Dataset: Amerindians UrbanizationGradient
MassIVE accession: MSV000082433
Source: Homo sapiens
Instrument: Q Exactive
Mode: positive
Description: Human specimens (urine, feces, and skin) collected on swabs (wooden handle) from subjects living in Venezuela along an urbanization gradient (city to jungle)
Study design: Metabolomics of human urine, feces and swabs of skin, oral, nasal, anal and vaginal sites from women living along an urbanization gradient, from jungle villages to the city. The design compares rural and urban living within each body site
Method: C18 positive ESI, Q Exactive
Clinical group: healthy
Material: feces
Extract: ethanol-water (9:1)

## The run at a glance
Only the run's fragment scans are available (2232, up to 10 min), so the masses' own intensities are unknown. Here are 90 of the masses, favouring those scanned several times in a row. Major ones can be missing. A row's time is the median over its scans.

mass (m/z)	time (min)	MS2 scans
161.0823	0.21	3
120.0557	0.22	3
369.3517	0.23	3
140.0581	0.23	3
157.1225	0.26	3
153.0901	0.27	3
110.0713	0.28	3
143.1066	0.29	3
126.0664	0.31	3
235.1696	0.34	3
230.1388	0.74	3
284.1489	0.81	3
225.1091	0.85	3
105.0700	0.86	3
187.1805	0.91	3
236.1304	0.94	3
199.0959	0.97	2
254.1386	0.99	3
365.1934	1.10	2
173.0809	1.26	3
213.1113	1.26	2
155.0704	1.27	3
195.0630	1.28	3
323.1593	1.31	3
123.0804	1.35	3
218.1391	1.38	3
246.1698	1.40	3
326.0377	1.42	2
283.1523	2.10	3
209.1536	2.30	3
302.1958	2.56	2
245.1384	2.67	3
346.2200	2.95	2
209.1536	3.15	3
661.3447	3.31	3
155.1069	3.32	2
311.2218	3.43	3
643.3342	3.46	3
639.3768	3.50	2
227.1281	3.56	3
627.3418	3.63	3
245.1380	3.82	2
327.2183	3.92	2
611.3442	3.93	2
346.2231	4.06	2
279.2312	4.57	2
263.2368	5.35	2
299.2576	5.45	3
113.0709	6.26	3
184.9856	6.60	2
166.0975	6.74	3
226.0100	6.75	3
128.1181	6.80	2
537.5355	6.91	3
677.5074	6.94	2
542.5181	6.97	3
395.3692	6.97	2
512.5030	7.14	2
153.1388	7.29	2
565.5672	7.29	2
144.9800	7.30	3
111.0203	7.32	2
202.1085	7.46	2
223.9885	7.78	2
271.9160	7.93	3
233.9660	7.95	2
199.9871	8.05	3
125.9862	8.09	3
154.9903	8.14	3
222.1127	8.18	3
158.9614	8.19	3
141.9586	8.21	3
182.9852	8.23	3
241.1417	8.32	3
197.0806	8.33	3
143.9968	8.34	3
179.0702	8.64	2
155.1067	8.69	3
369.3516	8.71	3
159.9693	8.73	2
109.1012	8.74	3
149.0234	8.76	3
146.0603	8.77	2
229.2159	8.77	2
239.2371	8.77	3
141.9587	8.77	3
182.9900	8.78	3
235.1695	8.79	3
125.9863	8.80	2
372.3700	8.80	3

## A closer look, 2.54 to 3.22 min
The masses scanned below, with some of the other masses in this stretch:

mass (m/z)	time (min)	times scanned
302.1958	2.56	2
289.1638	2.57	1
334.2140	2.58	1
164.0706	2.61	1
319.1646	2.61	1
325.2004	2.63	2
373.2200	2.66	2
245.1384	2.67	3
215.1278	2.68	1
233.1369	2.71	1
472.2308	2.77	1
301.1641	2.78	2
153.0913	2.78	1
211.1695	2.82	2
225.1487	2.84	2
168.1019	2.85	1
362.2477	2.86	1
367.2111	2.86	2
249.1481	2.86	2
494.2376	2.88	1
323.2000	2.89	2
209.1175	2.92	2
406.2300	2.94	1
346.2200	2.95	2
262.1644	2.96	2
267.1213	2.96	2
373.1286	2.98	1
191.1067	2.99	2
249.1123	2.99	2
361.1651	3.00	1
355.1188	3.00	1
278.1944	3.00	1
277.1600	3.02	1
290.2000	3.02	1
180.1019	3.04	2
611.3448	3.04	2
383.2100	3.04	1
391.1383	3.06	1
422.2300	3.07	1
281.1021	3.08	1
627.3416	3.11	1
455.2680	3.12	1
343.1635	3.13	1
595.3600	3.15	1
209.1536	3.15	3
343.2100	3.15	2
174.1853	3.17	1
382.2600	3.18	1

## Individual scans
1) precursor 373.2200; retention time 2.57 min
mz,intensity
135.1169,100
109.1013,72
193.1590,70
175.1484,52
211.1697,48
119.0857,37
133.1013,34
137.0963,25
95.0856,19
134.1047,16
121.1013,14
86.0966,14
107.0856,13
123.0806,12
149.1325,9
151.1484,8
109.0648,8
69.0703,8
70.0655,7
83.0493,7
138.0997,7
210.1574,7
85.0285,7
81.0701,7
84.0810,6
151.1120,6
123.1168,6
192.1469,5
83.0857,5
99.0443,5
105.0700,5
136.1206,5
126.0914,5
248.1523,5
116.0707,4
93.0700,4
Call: C19H32O7, [M+H]+, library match (level 2). SMILES CC1=C(CCC(C)OC2OC(CO)C(O)C(O)C2O)C(C)(C)CC(=O)C1 Could also be 3,5,5-Trimethyl-4-[3-(beta-D-glucopyranosyloxy)butyl]-2-cyclohexene-1-one (CC1=CC(=O)CC(C)(C)C1CCC(C)OC1OC(CO)C(O)C(O)C1O).

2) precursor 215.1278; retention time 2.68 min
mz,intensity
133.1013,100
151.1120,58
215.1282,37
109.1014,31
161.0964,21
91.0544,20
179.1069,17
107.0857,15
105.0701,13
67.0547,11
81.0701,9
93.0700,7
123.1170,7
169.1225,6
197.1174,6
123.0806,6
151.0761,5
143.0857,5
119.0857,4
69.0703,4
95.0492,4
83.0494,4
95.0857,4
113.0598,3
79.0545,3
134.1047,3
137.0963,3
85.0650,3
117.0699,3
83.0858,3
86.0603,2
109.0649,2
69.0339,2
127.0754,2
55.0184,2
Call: Assigned product ions: 151.1120 C10H15O+, 133.1013 C10H13+, 109.1014 C8H13+. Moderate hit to 2-Undecenedioic acid, O=C(O)C=CCCCCCCCC(=O)O; C11H18O4 as [M+H]+. The formula is firmer than the structure. Class: Lipids and lipid-like molecules / Fatty Acyls.

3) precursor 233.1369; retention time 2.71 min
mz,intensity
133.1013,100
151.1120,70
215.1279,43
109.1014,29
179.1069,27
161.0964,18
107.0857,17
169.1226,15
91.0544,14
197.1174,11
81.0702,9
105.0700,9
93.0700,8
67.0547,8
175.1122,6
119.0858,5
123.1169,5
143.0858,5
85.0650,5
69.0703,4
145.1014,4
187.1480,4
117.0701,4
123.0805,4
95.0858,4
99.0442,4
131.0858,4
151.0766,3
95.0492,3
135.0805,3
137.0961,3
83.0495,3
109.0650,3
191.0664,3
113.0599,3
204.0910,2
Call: Assigned product ions: 215.1279 C11H19O4+, 179.1069 C11H15O2+, 161.0964 C11H13O+, 151.1120 C10H15O+, 133.1013 C10H13+, 109.1014 C8H13+. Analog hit: Hydroxysebacic acid | O=C(O)CCCCCCC(O)CC(=O)O | [M+H]+ | delta +14.0157 | +CH2. Likely C11H20O5, observed as [M+H]+. Reads as one more CH2 (methylated form or homolog). Treat the relationship as a lead only.

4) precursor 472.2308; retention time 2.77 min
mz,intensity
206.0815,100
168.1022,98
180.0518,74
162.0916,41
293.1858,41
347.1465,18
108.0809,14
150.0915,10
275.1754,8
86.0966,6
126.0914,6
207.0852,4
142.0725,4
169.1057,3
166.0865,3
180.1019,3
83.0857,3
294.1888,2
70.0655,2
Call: Fragments with one fitting formula: 108.0809 C7H10N+, 86.0966 C5H12N+. No confident formula. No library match.

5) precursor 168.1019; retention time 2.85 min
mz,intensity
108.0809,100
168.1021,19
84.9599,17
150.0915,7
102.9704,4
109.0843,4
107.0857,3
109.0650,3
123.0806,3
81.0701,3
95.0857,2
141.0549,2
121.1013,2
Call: Likely formula C9H13NO2 ([M+H]+, ion C9H14NO2+). Estimated probability 0.97.

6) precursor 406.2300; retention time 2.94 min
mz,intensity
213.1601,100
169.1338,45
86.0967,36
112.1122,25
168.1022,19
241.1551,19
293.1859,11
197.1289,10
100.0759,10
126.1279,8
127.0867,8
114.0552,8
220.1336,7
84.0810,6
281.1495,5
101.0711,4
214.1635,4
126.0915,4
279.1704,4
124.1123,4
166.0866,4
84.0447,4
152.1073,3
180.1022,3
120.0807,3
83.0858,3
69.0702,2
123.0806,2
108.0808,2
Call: Likely formula C21H31N3O5 ([M+H]+, ion C21H32N3O5+). Estimated probability 0.94.

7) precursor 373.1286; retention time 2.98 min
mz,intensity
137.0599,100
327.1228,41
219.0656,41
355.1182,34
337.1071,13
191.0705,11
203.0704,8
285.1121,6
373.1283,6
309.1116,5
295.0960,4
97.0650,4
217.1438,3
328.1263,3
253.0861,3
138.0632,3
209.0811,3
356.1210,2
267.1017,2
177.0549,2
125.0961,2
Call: Assigned ions: 327.1228 C19H19O5+, 219.0656 C12H11O4+, 137.0599 C8H9O2+. Ion formula C20H21O7+; adduct and structure open. Estimated probability 1.00.

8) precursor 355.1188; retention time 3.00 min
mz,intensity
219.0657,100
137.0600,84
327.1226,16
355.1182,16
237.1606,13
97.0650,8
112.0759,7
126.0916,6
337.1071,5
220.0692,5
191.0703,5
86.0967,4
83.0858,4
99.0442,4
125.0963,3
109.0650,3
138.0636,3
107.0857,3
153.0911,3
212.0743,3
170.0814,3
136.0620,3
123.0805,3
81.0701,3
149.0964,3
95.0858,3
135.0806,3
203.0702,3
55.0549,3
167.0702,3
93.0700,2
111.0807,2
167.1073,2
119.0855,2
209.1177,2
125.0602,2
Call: Ion formula C20H19O6+; adduct and structure open. Estimated probability 0.99.

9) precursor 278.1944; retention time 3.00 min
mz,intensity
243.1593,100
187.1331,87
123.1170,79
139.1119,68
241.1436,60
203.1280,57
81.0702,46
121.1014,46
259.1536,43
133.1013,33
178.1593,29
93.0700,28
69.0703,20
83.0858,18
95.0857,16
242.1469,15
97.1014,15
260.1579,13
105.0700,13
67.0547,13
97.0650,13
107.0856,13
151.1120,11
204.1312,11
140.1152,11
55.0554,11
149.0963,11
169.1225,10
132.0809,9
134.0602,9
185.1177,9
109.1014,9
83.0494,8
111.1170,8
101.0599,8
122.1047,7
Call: Fragments with one fitting formula: 133.1013 C10H13+, 123.1170 C9H15+, 93.0700 C7H9+, 81.0702 C6H9+, 69.0703 C5H9+. Formula candidates: C13H28NO5+ 0.16. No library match.

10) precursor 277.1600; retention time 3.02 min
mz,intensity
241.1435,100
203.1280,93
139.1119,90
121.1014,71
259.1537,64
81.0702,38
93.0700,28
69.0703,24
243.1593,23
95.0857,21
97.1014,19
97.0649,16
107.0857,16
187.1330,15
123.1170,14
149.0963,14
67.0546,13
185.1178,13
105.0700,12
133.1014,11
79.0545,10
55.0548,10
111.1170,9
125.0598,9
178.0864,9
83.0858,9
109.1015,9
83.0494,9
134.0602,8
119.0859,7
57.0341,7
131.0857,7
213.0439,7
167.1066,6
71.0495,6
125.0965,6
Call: Fragments with one fitting formula: 97.1014 C7H13+, 95.0857 C7H11+, 93.0700 C7H9+, 81.0702 C6H9+, 69.0703 C5H9+. No confident formula. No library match.

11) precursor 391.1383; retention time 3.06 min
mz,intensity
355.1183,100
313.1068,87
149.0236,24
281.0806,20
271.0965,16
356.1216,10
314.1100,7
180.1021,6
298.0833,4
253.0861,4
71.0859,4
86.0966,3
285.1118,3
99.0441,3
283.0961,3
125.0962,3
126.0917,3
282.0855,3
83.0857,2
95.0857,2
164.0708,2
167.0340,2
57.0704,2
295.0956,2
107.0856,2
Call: Likely formula C20H22O8 ([M+H]+, ion C20H23O8+). Estimated probability 0.95.

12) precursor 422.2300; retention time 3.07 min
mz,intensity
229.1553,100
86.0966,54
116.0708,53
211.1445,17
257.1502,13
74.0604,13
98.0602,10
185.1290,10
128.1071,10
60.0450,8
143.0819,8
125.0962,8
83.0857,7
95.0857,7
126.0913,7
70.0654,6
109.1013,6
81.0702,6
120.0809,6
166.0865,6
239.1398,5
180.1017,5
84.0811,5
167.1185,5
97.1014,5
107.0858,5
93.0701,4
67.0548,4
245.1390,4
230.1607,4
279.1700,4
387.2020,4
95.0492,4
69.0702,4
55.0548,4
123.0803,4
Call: Assigned product ions: 229.1553 C11H21N2O3+, 86.0966 C5H12N+. Likely formula C21H31N3O6 ([M+H]+, ion C21H32N3O6+). Estimated probability 0.92. Class: Carboxylic acids and derivatives.

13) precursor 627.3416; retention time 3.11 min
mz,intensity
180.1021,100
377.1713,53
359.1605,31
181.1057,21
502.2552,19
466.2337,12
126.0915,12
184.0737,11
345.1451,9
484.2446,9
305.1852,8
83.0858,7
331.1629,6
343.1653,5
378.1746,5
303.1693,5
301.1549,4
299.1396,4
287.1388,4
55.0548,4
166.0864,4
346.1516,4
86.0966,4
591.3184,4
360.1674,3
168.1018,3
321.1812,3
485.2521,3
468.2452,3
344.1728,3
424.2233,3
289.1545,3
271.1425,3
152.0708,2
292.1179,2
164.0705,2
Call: Likely formula C33H46N4O8 ([M+H]+, ion C33H47N4O8+). Estimated probability 0.94. Class: Tetrapyrroles and derivatives.

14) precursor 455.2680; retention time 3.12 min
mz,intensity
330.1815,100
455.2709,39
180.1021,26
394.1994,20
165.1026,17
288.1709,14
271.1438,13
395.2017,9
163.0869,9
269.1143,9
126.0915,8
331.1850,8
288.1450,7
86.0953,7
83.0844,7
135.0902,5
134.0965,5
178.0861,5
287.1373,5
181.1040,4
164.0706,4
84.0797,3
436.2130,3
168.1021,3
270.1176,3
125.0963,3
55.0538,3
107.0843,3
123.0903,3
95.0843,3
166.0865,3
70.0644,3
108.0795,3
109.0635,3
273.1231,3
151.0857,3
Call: Assigned product ions: 330.1815 C18H24N3O3+, 180.1021 C10H14NO2+. Ion formula C25H35N4O4+; adduct and structure open. Estimated probability 0.91.

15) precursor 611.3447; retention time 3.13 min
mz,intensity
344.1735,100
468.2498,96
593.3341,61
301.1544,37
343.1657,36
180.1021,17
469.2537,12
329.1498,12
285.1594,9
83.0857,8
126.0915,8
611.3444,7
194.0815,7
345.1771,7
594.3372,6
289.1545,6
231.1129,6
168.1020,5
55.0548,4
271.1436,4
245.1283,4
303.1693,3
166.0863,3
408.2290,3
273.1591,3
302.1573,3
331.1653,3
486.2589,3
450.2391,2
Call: Likely formula C33H46N4O7 ([M+H]+, ion C33H47N4O7+). Estimated probability 0.97. Class: Tetrapyrroles and derivatives.

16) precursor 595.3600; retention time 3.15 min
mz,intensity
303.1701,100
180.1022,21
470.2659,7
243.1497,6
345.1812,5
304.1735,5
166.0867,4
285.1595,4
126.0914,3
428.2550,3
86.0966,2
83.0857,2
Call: Formula candidates: C31H51N2O9+ 0.09. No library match.

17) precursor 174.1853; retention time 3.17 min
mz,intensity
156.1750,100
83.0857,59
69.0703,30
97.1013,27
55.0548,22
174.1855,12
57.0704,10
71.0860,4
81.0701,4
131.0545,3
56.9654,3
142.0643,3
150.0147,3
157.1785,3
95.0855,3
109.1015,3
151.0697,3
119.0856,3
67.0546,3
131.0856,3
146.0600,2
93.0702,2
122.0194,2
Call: Likely formula C10H23NO ([M+H]+, ion C10H24NO+). Estimated probability 0.98.

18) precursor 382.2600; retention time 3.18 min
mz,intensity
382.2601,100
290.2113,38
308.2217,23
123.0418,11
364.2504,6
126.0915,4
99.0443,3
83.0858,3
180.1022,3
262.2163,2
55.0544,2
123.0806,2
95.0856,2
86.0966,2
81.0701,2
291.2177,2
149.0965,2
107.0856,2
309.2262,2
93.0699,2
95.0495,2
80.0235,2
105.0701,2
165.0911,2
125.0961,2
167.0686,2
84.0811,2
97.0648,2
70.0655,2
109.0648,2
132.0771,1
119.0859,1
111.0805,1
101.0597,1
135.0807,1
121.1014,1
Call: Likely formula C21H35NO5 ([M+H]+, ion C21H36NO5+). Estimated probability 0.73.

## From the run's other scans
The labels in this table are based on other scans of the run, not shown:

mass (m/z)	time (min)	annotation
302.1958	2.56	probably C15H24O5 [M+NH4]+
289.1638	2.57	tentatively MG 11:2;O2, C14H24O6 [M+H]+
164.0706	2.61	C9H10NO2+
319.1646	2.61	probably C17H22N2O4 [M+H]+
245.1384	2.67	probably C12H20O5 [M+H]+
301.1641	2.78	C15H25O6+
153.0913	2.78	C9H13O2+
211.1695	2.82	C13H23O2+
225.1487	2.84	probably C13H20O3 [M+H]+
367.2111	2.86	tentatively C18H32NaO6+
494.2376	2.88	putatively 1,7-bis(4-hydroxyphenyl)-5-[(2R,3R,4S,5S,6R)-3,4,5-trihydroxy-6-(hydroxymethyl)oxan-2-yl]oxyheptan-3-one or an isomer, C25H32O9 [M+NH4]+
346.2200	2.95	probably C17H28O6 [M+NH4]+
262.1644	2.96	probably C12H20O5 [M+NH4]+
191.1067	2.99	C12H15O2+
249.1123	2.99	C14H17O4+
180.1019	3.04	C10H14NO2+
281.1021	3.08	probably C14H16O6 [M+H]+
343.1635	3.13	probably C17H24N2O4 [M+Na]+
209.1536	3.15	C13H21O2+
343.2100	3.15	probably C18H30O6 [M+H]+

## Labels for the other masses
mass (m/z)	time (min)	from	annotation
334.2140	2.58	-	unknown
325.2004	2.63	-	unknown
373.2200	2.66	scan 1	putatively CC1=C(CCC(C)OC2OC(CO)C(O)C(O)C2O)C(C)(C)CC(=O)C1 or an isomer, C19H32O7 [M+H]+
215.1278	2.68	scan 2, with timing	tentatively 2-Undecenedioic acid or an isomer, C11H18O4 [M+H]+, though it may just be [M+H-H2O]+ of the molecule that gives 233.1369 (C11H20O5)
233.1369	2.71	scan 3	probably C11H20O5 [M+H]+
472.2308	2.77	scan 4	unknown
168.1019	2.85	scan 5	probably C9H13NO2 [M+H]+
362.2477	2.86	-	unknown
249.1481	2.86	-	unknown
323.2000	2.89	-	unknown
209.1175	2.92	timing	probably [M+H-2H2O]+ of the molecule that gives 262.1644 (C12H20O5)
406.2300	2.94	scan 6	probably C21H31N3O5 [M+H]+
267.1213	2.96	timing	probably [M+Na]+ of the molecule that gives 262.1644 (C12H20O5)
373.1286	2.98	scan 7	C20H21O7+
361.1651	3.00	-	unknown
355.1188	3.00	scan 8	C20H19O6+
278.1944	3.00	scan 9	unknown
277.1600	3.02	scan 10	unknown
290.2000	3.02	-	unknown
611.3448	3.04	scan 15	probably C33H46N4O7 [M+H]+
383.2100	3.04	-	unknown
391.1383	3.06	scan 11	probably C20H22O8 [M+H]+
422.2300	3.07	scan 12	probably C21H31N3O6 [M+H]+
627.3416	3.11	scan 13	probably C33H46N4O8 [M+H]+
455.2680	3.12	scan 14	C25H35N4O4+
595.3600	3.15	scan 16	unknown
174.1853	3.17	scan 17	probably C10H23NO [M+H]+
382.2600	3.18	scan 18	probably C21H35NO5 [M+H]+

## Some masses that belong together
- At 2.96 min, 3 masses probably come from one molecule, C12H20O5: 262.1644 [M+NH4]+, 267.1213 [M+Na]+ and 209.1175 [M+H-2H2O]+.